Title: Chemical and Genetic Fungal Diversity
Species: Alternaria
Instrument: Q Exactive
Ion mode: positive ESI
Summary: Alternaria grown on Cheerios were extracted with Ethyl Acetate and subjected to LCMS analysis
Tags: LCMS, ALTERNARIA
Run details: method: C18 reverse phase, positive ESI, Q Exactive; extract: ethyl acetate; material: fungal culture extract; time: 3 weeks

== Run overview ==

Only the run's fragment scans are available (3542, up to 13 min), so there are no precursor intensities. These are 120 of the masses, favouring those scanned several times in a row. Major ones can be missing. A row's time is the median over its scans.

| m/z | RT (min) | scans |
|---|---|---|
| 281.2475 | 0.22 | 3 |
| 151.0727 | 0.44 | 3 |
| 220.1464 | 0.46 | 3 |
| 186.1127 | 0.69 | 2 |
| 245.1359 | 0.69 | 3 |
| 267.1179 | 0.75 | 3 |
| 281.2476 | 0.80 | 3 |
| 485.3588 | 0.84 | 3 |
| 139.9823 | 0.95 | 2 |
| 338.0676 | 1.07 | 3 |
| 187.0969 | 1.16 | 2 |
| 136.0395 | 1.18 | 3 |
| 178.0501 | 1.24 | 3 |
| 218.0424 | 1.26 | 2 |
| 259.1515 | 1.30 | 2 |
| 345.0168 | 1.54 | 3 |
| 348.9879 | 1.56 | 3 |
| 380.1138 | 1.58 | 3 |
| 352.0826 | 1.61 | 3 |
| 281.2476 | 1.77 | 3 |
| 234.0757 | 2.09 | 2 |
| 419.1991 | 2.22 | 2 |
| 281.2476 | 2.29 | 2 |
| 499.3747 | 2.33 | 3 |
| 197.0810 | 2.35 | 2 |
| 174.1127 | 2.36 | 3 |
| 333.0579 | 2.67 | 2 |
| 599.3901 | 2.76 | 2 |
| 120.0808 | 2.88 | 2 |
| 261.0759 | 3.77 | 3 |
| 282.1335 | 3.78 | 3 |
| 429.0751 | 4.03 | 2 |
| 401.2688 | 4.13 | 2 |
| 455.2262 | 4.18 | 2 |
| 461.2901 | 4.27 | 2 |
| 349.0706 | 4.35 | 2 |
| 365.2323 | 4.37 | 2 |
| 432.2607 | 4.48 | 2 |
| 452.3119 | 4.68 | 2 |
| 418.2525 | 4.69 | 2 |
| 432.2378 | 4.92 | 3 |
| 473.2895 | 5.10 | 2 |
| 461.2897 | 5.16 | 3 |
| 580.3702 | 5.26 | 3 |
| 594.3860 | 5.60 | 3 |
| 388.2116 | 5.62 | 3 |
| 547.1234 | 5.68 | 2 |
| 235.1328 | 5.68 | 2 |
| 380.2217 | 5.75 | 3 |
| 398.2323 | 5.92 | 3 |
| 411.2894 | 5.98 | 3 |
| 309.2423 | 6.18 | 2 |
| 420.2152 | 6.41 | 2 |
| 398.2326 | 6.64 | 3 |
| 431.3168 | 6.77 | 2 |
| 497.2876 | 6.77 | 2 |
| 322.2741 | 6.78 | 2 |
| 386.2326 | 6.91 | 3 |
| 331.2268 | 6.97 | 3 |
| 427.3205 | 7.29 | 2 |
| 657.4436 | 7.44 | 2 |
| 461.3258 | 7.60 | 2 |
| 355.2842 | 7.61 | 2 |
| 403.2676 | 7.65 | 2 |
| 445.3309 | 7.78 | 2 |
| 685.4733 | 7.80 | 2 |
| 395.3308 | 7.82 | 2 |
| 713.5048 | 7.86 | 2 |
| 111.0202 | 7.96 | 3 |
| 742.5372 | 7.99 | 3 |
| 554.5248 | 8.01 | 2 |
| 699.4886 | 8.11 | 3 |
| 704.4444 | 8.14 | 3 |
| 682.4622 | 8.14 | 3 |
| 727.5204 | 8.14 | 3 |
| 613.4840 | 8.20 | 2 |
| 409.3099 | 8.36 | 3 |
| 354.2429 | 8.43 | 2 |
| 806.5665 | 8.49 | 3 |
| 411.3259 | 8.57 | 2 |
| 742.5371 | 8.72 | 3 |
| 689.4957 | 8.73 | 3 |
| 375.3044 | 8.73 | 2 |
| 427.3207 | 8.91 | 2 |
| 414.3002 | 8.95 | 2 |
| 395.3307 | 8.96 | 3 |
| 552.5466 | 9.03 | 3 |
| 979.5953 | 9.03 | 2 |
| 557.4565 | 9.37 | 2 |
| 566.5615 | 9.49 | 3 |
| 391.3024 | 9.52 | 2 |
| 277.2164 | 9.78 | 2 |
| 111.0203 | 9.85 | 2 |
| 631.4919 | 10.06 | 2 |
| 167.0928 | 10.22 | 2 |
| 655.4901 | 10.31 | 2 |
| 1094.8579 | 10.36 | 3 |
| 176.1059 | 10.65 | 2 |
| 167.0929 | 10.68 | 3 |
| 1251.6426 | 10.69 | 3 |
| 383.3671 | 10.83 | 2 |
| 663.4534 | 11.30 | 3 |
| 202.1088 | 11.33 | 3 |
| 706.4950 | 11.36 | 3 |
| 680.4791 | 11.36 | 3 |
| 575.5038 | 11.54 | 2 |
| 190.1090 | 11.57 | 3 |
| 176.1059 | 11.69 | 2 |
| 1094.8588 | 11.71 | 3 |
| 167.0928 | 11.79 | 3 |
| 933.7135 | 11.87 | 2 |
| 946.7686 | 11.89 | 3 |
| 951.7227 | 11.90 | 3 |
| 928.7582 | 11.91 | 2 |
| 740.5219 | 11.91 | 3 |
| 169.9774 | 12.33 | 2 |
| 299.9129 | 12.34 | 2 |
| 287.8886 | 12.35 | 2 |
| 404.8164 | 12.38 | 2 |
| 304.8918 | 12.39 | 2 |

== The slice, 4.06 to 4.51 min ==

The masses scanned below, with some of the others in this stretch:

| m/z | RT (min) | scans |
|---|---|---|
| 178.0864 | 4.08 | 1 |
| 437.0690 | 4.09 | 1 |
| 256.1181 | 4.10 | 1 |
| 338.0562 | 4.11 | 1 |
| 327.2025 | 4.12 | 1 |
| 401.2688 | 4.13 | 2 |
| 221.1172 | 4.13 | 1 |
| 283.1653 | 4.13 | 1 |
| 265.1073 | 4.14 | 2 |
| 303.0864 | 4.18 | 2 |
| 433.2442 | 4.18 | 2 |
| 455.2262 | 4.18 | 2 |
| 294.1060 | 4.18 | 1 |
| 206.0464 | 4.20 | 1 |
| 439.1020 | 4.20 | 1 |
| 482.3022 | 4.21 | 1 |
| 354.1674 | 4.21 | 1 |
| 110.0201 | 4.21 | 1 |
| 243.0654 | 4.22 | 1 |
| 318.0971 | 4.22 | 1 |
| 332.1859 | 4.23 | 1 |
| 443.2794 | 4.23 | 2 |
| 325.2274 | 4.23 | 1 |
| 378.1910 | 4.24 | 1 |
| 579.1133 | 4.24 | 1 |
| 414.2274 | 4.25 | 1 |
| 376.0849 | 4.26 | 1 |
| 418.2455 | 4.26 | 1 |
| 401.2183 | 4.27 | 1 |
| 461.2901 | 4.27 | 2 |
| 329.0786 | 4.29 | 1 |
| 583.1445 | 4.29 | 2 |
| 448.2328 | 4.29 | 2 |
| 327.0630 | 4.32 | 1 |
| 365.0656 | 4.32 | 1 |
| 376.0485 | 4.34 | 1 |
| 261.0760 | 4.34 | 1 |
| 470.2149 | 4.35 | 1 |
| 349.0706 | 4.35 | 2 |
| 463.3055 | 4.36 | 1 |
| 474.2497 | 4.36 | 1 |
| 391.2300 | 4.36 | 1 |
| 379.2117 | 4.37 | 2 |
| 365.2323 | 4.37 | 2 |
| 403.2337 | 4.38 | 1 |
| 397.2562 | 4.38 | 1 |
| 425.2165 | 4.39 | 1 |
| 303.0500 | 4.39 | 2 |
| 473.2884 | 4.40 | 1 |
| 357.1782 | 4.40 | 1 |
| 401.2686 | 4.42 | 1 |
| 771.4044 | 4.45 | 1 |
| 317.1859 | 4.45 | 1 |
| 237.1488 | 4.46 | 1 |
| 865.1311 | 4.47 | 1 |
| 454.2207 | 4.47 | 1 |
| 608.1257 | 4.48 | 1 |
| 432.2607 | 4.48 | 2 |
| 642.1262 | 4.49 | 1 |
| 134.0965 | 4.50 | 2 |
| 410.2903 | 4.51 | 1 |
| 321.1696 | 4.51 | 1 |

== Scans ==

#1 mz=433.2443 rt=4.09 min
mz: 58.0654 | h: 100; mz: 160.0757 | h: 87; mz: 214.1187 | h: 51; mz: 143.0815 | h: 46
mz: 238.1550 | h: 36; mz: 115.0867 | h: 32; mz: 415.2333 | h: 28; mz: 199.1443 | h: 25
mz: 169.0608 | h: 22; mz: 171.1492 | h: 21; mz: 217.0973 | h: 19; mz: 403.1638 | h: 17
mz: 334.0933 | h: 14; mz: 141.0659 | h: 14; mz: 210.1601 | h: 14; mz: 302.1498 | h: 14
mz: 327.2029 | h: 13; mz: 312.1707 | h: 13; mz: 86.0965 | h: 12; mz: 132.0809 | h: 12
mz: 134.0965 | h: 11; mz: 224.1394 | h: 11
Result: [M+H]+ of C22H32N4O5; a weak lead is CC(C)CC1NC(=O)C(C)N(C)C(=O)CNC(=O)C(C(O)c2ccccc2)N(C)C1=O or something close to it. Estimated probability 0.64.

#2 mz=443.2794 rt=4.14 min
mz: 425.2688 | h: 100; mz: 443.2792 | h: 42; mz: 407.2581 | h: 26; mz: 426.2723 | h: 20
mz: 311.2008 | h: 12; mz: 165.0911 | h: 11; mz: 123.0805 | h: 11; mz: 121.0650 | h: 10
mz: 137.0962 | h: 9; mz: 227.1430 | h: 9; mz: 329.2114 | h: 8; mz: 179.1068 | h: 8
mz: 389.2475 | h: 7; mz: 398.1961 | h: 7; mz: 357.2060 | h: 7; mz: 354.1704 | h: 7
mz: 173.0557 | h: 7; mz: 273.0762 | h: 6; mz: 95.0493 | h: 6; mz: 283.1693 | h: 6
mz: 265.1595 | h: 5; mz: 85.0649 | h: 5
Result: The ion is C27H39O5+. Estimated probability 1.00.

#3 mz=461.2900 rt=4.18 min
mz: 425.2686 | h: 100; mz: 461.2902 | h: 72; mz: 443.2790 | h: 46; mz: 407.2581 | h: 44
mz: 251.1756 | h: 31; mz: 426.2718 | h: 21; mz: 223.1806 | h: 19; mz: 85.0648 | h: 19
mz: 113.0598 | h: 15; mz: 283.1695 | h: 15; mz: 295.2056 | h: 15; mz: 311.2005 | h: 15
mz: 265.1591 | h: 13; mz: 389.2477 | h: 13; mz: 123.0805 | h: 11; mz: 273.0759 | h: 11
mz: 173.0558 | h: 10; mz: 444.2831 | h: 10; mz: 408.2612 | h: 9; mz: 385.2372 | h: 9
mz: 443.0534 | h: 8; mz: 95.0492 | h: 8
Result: Ion C27H41O6+, likely [M+H]+ of C27H40O6; structure open. Estimated probability 0.75.

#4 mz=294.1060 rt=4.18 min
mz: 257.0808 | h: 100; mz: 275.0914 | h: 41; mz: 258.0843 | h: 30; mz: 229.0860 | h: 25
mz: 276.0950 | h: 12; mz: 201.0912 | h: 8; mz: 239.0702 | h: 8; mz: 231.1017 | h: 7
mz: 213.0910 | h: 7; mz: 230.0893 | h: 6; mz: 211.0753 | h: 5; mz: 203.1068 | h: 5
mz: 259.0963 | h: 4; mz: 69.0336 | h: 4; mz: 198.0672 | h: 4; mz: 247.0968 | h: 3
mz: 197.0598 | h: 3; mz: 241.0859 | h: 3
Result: Ion C15H17O6+, likely [M+H]+ of C15H16O6; structure open. What was isolated is the M+1 isotope of that ion. Estimated probability 0.70.

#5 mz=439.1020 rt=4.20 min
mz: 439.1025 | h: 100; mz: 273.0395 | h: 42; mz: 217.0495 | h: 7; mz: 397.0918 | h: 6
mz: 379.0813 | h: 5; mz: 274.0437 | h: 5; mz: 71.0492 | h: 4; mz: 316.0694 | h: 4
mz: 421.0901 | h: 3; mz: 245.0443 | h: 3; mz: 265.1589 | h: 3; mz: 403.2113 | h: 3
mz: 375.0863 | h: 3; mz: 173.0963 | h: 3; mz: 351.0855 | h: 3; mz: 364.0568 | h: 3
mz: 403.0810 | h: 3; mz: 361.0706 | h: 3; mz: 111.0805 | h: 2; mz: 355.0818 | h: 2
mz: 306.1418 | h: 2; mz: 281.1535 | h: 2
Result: Ion C23H19O9+, likely [M+H]+ of C23H18O9; structure open. Estimated probability 0.91.

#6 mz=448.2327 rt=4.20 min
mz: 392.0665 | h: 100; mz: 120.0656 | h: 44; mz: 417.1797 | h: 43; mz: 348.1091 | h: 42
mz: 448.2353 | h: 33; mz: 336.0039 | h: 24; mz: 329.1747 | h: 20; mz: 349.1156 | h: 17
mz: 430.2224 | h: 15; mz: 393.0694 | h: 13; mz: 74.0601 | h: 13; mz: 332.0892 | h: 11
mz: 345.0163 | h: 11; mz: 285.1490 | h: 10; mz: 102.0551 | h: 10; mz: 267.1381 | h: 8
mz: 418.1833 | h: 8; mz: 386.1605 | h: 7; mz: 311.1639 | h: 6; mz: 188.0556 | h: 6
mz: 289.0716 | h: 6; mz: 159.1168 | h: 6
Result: Ion formula probably C24H34NO7+.

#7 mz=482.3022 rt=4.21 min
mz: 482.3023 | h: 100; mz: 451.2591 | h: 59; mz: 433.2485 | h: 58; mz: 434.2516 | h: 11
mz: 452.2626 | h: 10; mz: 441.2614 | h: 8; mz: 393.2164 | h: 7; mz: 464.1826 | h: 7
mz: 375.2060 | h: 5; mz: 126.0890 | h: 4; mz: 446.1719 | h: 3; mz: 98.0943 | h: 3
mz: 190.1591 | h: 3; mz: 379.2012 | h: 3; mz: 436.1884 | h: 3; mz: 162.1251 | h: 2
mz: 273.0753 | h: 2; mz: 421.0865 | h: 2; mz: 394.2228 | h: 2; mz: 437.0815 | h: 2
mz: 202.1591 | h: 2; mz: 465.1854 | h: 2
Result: Ion formula probably C28H40N3O4+. Estimated probability 0.58.
Structure candidates for C28H39N3O4 [M+H]+, most likely first:
34% Citrinadin B, CNC12CN3C(C)CCCC3CC1(O)C(C)(C)C1(C2)C(=O)Nc2c(C(=O)C3OC3(C)C)cccc21
66% not listed

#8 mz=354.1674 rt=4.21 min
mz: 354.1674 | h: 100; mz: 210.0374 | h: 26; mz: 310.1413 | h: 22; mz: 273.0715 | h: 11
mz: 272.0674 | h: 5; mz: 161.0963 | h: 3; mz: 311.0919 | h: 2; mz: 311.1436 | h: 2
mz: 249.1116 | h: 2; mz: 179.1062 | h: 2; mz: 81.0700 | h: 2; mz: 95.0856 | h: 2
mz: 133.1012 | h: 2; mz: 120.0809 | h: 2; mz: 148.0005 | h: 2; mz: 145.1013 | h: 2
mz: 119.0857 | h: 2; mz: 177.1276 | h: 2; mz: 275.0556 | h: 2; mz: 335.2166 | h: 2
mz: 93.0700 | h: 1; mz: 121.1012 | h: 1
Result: Ion C19H25NNaO4+, likely [M+Na]+ of C19H25NO4; structure open.

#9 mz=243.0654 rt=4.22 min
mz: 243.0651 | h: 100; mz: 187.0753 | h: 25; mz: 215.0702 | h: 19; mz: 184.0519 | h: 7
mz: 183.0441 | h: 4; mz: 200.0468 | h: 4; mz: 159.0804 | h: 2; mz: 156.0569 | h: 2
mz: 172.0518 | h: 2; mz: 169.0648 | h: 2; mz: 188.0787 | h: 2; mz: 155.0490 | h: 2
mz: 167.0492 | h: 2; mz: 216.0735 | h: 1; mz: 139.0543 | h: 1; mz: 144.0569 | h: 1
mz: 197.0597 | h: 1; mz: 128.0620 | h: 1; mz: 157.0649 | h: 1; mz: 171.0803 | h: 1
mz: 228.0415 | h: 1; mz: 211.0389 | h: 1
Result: The ion is C14H11O4+. Estimated probability 1.00.

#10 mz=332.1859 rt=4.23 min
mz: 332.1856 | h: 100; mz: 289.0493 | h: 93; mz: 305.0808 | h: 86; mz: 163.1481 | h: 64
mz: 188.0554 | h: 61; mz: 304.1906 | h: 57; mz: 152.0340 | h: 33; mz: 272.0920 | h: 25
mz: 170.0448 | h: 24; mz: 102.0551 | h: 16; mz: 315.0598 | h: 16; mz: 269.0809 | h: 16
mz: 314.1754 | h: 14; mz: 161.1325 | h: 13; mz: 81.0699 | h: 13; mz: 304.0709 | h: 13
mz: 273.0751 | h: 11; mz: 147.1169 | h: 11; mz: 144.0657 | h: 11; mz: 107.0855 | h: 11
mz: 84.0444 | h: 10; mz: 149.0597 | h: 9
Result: The ion is C19H26NO4+.

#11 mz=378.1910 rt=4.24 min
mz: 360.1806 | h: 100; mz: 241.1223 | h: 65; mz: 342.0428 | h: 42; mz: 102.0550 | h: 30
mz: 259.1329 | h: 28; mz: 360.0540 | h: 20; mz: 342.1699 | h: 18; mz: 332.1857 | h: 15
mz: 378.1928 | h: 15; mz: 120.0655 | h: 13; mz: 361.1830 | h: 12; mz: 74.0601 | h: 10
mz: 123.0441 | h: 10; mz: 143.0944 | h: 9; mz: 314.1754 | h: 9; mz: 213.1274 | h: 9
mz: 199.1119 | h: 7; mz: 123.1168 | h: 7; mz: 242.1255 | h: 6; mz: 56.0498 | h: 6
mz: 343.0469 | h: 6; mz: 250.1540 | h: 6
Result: Ion C20H28NO6+, likely [M+H]+ of C20H27NO6; structure open. Estimated probability 0.82.

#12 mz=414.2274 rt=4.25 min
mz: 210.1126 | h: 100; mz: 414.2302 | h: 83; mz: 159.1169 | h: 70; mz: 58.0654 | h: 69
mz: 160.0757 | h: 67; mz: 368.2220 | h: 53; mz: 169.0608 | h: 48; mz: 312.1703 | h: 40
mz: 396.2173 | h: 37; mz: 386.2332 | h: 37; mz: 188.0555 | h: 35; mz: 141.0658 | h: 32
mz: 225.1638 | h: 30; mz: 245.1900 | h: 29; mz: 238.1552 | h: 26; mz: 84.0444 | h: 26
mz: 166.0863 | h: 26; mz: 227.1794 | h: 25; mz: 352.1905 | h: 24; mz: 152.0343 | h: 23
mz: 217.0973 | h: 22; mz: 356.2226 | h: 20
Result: Ion formula probably C24H32NO5+. This scan alone may not settle the call. Estimated probability 0.89.

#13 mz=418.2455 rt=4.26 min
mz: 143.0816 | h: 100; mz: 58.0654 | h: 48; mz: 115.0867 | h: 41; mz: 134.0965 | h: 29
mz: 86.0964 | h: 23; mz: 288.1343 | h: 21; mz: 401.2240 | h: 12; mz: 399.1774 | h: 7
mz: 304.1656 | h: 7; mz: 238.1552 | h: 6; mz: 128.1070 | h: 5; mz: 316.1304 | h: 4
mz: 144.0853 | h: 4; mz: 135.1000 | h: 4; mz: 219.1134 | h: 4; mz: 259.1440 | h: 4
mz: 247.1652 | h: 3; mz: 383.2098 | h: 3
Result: Ion C21H32N5O4+, likely [M+NH4]+ of C21H28N4O4; structure open. Estimated probability 0.76.

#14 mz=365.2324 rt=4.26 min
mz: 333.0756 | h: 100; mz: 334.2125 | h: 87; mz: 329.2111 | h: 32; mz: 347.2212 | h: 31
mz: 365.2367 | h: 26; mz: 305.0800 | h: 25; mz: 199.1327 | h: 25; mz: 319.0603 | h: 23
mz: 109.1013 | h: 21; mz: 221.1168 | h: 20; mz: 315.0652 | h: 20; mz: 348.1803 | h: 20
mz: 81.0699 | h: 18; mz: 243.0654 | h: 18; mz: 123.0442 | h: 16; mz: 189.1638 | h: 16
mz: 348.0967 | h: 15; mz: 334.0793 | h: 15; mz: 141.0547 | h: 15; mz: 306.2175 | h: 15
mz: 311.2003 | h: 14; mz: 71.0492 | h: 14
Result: Ion C21H33O5+, likely [M+H]+ of C21H32O5; structure open.

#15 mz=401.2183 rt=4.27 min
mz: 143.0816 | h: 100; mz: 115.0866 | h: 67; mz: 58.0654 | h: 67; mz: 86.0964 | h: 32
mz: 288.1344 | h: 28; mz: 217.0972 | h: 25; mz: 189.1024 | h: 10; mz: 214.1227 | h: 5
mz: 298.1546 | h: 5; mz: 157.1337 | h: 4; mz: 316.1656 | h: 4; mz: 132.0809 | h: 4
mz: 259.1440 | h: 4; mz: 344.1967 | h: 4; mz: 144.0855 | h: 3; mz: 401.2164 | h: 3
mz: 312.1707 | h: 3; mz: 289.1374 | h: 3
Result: Appears at about the same time as scan 13, and the two masses fit one molecule, C21H28N4O4, as [M+NH4]+ there and [M+H]+ here. [M+H]+ of C21H28N4O4; a weak lead is CC(C)CC1NC(=O)C(C)N(C)C(=O)CNC(=O)C(=Cc2ccccc2)NC1=O or something close to it. Estimated probability 0.51.
Structure candidates for C21H28N4O4 [M+H]+, most likely first:
28% CC(C)CC1NC(=O)C(C)N(C)C(=O)CNC(=O)C(=Cc2ccccc2)NC1=O
72% not listed

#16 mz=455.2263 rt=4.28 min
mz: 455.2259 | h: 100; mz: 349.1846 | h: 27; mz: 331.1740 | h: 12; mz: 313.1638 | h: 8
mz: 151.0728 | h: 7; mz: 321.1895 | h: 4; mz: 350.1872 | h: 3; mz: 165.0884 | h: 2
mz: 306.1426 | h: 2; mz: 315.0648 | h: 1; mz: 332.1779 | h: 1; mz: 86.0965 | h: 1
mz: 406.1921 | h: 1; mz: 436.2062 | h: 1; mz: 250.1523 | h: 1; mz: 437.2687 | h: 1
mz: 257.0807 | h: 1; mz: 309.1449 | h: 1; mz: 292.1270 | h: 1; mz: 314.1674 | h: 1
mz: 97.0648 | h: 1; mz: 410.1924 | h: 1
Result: Comes out with scan 1, and together they fit one molecule, C22H32N4O5, as [M+H]+ there and [M+Na]+ here. That would make the ion C22H32N4NaO5+.
Structure candidates for C22H32N4O5 [M+Na]+, most likely first:
37% CC(C)CC1NC(=O)C(C)N(C)C(=O)CNC(=O)C(C(O)c2ccccc2)N(C)C1=O
63% not listed

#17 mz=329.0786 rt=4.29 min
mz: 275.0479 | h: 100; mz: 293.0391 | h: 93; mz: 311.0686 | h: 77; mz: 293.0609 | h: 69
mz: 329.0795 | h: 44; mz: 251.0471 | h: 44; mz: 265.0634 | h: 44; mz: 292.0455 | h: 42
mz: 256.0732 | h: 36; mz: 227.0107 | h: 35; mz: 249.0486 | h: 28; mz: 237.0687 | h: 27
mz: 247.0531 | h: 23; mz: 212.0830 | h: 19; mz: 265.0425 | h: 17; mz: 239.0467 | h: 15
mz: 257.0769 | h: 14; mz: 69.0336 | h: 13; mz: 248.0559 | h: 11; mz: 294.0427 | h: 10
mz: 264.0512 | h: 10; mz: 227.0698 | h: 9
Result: Ion formula probably C15H18ClO6+. Estimated probability 0.83.

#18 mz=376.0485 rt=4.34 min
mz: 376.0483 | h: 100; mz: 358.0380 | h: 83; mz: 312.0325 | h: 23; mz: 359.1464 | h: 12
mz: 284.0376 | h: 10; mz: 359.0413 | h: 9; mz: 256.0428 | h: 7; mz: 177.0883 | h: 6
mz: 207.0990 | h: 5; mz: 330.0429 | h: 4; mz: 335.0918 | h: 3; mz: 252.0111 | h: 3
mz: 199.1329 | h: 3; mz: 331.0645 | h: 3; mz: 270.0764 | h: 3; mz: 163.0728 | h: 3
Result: Ion C17H14NO7S+, likely [M+H]+ of C17H13NO7S; structure open. Estimated probability 0.81.

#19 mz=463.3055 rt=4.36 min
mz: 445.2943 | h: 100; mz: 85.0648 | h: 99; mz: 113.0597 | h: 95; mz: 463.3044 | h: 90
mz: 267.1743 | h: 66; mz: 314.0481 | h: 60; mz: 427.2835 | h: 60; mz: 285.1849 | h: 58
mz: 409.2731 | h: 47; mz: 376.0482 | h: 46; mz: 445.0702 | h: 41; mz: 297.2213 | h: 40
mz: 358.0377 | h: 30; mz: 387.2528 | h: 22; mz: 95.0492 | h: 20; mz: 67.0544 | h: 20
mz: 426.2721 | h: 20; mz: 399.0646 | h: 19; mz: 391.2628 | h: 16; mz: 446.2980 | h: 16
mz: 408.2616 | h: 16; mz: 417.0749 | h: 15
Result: Ion C27H43O6+, likely [M+H]+ of C27H42O6; structure open. Estimated probability 0.80. Likely class: Steroids and steroid derivatives.

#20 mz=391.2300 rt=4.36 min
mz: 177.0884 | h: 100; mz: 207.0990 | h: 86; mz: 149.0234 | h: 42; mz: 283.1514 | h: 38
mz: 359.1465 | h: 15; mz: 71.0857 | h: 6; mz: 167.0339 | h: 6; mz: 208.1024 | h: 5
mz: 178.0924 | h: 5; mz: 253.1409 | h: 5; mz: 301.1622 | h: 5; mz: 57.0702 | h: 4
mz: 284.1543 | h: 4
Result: [M+H]+ of C15H30N6O6, probably Hexa(methoxymethyl)melamine, COCN(COC)c1nc(N(COC)COC)nc(N(COC)COC)n1. Estimated probability 0.77.
Structure candidates for C15H30N6O6 [M+H]+, most likely first:
77% Hexa(methoxymethyl)melamine, COCN(COC)c1nc(N(COC)COC)nc(N(COC)COC)n1
23% not listed

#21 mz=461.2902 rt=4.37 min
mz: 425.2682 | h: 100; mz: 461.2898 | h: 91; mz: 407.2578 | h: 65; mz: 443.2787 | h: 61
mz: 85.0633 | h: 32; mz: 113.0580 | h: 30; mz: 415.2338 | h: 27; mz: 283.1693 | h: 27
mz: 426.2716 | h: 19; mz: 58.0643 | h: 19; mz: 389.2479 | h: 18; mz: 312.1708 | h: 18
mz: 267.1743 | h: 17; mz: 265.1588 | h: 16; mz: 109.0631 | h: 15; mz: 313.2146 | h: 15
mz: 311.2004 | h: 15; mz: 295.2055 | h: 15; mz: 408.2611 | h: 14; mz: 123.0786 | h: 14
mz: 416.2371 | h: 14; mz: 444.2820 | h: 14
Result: Ion C27H41O6+, likely [M+H]+ of C27H40O6; structure open. Estimated probability 0.73.

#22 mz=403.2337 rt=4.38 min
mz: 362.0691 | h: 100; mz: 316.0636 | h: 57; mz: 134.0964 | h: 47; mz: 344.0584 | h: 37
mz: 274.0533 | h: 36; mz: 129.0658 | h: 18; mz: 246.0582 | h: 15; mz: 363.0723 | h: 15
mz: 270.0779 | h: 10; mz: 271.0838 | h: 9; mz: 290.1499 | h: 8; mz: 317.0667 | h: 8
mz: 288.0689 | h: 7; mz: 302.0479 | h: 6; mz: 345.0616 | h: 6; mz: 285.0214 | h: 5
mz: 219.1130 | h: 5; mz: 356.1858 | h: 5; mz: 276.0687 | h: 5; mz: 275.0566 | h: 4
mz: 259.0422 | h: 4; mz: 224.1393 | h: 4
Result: Ion C21H31N4O4+, likely [M+H]+ of C21H30N4O4; structure open. Some main peaks are unassigned, so the spectrum may be mixed.

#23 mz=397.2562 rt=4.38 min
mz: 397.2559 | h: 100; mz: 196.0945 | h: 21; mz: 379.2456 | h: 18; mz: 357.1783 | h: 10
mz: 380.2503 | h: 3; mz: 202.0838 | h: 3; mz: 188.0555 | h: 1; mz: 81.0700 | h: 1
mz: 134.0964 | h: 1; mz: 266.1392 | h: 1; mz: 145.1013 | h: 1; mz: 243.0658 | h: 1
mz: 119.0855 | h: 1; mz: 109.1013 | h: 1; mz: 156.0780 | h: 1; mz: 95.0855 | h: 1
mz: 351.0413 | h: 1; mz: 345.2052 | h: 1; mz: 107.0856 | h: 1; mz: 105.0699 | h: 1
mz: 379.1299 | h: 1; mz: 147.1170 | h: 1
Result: Ion formula probably C20H38NaO6+. Estimated probability 0.51.

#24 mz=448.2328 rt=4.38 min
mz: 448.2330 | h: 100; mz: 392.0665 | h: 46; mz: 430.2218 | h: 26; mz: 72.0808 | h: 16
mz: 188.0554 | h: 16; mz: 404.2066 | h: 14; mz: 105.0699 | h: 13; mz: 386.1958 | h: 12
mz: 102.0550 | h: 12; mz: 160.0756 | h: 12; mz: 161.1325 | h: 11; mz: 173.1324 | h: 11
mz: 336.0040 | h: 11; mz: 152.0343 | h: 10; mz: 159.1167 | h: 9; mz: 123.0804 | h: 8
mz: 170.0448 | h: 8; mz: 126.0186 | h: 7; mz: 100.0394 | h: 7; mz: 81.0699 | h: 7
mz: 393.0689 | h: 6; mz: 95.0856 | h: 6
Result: Ion formula probably C24H34NO7+. Estimated probability 0.58.

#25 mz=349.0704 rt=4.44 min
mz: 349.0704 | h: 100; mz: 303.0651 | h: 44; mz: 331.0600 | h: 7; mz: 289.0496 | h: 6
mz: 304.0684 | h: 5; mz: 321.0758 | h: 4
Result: Ion C20H13O6+, likely [M+H]+ of C20H12O6; structure open. Estimated probability 0.86.
Structure candidates for C20H12O6 [M+H]+, most likely first:
18% O=c1ccc2c3c4c(c(O)cc3c3ccc(O)c1c3-2)C(O)C1OC1C=4O
4% Daldinone B, O=C1C(O)c2c(O)cc3c(c2C2OC12)-c1ccc(O)c2c(O)ccc-3c12
4% Altertoxin III, O=C1c2c(O)ccc3c2C(c2ccc(O)c4c2C3C2OC2C4=O)C2OC12
4% O=C1c2c(O)ccc3c2C(C2OC12)C1c2c-3ccc(O)c2C(=O)C2OC21 (in silico)
70% not listed

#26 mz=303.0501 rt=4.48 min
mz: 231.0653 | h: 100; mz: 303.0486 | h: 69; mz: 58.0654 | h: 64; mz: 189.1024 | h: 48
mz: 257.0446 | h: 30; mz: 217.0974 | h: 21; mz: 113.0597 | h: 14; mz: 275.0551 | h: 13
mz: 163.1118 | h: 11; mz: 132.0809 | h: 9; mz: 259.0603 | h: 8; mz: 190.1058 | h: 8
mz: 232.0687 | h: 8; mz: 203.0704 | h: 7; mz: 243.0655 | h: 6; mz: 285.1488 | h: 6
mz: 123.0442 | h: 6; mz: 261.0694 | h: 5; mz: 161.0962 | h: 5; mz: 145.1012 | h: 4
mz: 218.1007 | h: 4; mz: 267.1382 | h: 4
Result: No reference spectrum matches. No formula scored well. Losses from the precursor: CO to 275.0551, CH2O2 to 257.0446. Small ions: 123.0442 C7H7O2+, 58.0654 C3H8N+.

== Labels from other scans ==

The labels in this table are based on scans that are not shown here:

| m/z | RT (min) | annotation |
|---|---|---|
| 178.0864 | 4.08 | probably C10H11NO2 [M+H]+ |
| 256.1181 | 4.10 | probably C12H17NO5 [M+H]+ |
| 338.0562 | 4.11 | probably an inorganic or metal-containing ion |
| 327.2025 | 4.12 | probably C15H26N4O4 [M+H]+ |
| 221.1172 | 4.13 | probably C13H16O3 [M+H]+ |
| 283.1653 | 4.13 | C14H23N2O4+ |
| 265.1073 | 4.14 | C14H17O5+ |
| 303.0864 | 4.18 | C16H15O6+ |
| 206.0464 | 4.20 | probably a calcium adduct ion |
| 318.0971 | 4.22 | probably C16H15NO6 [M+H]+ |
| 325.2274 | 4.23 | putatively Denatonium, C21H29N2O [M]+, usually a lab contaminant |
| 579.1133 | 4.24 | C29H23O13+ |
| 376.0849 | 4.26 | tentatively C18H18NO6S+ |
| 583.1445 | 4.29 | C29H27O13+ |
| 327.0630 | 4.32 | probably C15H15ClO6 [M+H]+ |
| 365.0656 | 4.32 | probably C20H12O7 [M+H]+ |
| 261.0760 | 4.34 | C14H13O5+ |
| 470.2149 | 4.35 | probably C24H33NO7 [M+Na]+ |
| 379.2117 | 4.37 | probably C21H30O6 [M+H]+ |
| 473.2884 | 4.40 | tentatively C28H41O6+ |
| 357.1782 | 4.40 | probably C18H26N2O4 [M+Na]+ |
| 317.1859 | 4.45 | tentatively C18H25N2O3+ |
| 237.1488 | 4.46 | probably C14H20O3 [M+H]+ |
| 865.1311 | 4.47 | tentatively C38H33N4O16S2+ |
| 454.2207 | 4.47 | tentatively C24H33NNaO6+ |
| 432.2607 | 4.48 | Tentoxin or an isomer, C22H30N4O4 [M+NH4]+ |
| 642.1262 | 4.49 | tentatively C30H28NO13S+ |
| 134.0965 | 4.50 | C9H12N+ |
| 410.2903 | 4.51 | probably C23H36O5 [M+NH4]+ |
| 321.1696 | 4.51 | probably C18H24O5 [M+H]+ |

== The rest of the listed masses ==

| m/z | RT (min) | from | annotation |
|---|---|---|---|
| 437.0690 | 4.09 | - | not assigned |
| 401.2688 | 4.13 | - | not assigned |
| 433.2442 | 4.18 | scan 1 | tentatively CC(C)CC1NC(=O)C(C)N(C)C(=O)CNC(=O)C(C(O)c2ccccc2)N(C)C1=O or an isomer, C22H32N4O5 [M+H]+ |
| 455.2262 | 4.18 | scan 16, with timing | probably [M+Na]+ of the molecule that gives 433.2442 (C22H32N4O5) |
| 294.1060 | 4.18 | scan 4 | perhaps an isotope peak of C15H17O6+ |
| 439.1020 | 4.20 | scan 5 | probably C23H18O9 [M+H]+ |
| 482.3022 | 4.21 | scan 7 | tentatively C28H40N3O4+ |
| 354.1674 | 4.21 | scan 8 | probably C19H25NO4 [M+Na]+ |
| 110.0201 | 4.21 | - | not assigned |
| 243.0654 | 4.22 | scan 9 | C14H11O4+ |
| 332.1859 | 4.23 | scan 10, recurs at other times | probably C19H26NO4+ (perhaps background, or a peak's tail) |
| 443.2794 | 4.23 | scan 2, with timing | probably [M+H-H2O]+ of the molecule that gives 461.2901 (C27H40O6) |
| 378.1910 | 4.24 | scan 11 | probably C20H27NO6 [M+H]+ |
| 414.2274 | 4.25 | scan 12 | tentatively C24H32NO5+ |
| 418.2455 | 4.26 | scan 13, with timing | probably [M+NH4]+ of the molecule that gives 401.2183 (C21H28N4O4) |
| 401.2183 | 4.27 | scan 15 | tentatively CC(C)CC1NC(=O)C(C)N(C)C(=O)CNC(=O)C(=Cc2ccccc2)NC1=O or an isomer, C21H28N4O4 [M+H]+ |
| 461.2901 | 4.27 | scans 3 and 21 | probably C27H40O6 [M+H]+ |
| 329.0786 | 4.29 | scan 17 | tentatively C15H18ClO6+ |
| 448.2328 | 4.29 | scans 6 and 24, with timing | probably [M+H]+ of the molecule that gives 470.2149 (C24H33NO7) |
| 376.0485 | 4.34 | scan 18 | probably C17H13NO7S [M+H]+ |
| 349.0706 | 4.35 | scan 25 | probably C20H12O6 [M+H]+ |
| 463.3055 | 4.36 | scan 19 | probably C27H42O6 [M+H]+ |
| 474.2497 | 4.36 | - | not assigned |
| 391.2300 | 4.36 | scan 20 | likely Hexa(methoxymethyl)melamine, C15H30N6O6 [M+H]+, usually a lab contaminant |
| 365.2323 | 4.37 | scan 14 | probably C21H32O5 [M+H]+ |
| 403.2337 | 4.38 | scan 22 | probably C21H30N4O4 [M+H]+ (the spectrum may be mixed) |
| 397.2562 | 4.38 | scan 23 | tentatively C20H38NaO6+ |
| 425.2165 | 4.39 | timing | probably [M+Na]+ of the molecule that gives 403.2337 (C21H30N4O4) |
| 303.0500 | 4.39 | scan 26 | not assigned |
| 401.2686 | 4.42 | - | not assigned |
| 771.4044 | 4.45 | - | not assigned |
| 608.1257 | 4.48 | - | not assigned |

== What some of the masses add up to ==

- At 4.18 min, 2 masses probably come from one molecule, tentatively CC(C)CC1NC(=O)C(C)N(C)C(=O)CNC(=O)C(C(O)c2ccccc2)N(C)C1=O or an isomer (C22H32N4O5): 433.2442 [M+H]+ and 455.2262 [M+Na]+.
- At 4.27 min, 2 masses probably come from one molecule, tentatively CC(C)CC1NC(=O)C(C)N(C)C(=O)CNC(=O)C(=Cc2ccccc2)NC1=O or an isomer (C21H28N4O4): 401.2183 [M+H]+ and 418.2455 [M+NH4]+.
- At 4.27 min, 2 masses probably come from one molecule, C27H40O6: 461.2901 [M+H]+ and 443.2794 [M+H-H2O]+.
- At 4.35 min, 2 masses probably come from one molecule, C24H33NO7: 470.2149 [M+Na]+ and 448.2328 [M+H]+.
- At 4.38 min, 2 masses probably come from one molecule, C21H30N4O4: 403.2337 [M+H]+ and 425.2165 [M+Na]+.